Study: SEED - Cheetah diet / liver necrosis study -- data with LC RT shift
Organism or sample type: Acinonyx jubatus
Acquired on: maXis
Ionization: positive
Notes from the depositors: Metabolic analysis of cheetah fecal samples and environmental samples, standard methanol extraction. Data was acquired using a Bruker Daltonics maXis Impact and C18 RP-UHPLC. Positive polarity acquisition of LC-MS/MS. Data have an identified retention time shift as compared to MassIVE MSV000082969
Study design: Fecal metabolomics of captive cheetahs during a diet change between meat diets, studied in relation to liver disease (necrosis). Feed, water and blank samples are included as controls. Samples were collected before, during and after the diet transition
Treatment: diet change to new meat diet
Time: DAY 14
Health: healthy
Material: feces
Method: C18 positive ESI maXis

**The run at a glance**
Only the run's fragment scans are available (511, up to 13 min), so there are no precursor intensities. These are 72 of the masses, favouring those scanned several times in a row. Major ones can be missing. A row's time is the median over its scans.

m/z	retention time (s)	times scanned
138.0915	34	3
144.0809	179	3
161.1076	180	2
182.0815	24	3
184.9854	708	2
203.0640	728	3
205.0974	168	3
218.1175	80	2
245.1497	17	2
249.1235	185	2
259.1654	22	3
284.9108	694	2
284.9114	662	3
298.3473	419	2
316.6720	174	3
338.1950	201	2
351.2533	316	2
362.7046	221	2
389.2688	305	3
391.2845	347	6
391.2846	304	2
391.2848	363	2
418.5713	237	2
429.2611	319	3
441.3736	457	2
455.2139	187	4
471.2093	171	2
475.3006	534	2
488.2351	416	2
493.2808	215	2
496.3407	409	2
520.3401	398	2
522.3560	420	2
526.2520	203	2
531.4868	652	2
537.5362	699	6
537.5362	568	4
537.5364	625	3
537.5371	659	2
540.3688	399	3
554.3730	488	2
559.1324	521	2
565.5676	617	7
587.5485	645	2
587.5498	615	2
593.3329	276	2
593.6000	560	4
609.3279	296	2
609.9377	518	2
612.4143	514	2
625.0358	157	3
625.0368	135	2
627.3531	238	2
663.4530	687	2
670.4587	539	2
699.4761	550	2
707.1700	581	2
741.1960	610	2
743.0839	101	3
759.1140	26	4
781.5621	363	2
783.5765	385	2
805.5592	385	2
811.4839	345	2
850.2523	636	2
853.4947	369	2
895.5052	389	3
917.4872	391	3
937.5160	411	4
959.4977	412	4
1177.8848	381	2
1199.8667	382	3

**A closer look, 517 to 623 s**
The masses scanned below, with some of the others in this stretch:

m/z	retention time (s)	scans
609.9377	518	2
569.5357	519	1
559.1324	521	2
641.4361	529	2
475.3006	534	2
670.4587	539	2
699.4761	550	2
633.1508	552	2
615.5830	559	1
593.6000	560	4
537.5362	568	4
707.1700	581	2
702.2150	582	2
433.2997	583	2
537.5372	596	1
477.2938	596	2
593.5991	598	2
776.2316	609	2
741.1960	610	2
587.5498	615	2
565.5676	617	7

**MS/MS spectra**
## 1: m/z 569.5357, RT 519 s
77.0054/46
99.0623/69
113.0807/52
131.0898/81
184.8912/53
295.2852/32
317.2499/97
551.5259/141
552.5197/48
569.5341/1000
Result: Likely inorganic or metal-containing ion. A better scan would help confirm this.

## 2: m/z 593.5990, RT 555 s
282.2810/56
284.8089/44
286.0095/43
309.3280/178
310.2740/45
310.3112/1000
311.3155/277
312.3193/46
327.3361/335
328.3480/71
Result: Tentative composition C38H77N2O2+. This spectrum alone may not be enough to confirm it.
Peak assignments:
310.3112 C20H40NO+
310.2740 C19H36NO2+
309.3280 C20H41N2+
Ranked candidates for C38H76N2O2 [M+H]+:
0.39 CCCCCCCCCCCCCCCCCC(=O)NCCNC(=O)CCCCCCCCCCCCCCCCC
0.61 none of these

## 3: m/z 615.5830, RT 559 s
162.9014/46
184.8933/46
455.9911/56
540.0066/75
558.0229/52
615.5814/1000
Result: Likely inorganic or metal-containing ion. A better scan would help confirm this.

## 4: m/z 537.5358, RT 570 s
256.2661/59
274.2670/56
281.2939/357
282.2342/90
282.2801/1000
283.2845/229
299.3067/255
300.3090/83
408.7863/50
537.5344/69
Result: [M+H]+ of C34H68N2O2; a weak lead is N-[2-(hexadecanoylamino)ethyl]hexadecanamide, CCCCCCCCCCCCCCCC(=O)NCCNC(=O)CCCCCCCCCCCCCCC or something close to it. Class: Fatty Acyls.
Peak assignments:
537.5344 precursor
299.3067 C18H39N2O+
282.2801 C18H36NO+

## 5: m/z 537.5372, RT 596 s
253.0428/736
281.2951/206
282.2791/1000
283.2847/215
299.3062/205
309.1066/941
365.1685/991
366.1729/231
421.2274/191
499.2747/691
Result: Likely N-[2-(hexadecanoylamino)ethyl]hexadecanamide, CCCCCCCCCCCCCCCC(=O)NCCNC(=O)CCCCCCCCCCCCCCC or a close isomer (C34H68N2O2, [M+H]+). Much of the strong signal is not assigned to this ion.

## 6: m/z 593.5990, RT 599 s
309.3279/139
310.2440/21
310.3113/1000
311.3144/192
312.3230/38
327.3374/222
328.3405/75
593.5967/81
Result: Likely CCCCCCCCCCCCCCCCCC(=O)NCCNC(=O)CCCCCCCCCCCCCCCCC or a close isomer (C38H76N2O2, [M+H]+). Class: Fatty Acyls.
Peak assignments:
593.5967 precursor
327.3374 C20H43N2O+
310.3113 C20H40NO+
309.3279 C20H41N2+

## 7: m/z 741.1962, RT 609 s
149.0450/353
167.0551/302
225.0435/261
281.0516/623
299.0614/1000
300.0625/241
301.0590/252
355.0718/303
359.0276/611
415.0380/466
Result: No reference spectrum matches. Formula: undetermined. Small ions: 149.0450 C5H9O5+.

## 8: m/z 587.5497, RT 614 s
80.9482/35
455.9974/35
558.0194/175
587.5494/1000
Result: The ion is C36H72N2NaO2+. Another ion of the same compound would help confirm this.

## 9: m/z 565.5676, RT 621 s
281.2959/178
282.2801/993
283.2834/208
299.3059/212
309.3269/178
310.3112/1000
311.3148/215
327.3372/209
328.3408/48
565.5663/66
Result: Likely N-[2-(hexadecanoylamino)ethyl]octadecanamide, CCCCCCCCCCCCCCCCCC(=O)NCCNC(=O)CCCCCCCCCCCCCCC or a close isomer (C36H72N2O2, [M+H]+). Class: Fatty Acyls.
Peak assignments:
565.5663 precursor
327.3372 C20H43N2O+
310.3112 C20H40NO+
309.3269 C20H41N2+
299.3059 C18H39N2O+
282.2801 C18H36NO+
281.2959 C18H37N2+

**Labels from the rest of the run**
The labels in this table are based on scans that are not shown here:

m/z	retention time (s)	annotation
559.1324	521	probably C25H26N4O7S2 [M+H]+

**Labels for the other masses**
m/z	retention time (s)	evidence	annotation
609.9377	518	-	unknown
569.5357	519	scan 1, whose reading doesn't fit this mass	unknown
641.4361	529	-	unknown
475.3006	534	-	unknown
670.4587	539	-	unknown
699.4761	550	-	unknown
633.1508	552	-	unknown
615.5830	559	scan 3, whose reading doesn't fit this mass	unknown
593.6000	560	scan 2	tentatively C38H77N2O2+
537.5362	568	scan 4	tentatively N-[2-(hexadecanoylamino)ethyl]hexadecanamide or an isomer, C34H68N2O2 [M+H]+, usually a lab contaminant
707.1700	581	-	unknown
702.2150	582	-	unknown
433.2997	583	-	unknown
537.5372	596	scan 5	likely N-[2-(hexadecanoylamino)ethyl]hexadecanamide or an isomer, C34H68N2O2 [M+H]+ (the spectrum may be mixed), usually a lab contaminant
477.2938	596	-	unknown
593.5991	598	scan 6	likely CCCCCCCCCCCCCCCCCC(=O)NCCNC(=O)CCCCCCCCCCCCCCCCC or an isomer, C38H76N2O2 [M+H]+, usually a lab contaminant
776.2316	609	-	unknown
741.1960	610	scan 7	unknown
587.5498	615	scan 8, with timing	probably [M+Na]+ of the molecule that gives 565.5676 (likely N-[2-(hexadecanoylamino)ethyl]octadecanamide or an isomer), usually a lab contaminant
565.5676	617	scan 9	likely N-[2-(hexadecanoylamino)ethyl]octadecanamide or an isomer, C36H72N2O2 [M+H]+, usually a lab contaminant

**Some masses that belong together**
- At 617 s, 2 masses probably come from one molecule, likely N-[2-(hexadecanoylamino)ethyl]octadecanamide or an isomer (C36H72N2O2), usually a lab contaminant: 565.5676 [M+H]+ and 587.5498 [M+Na]+.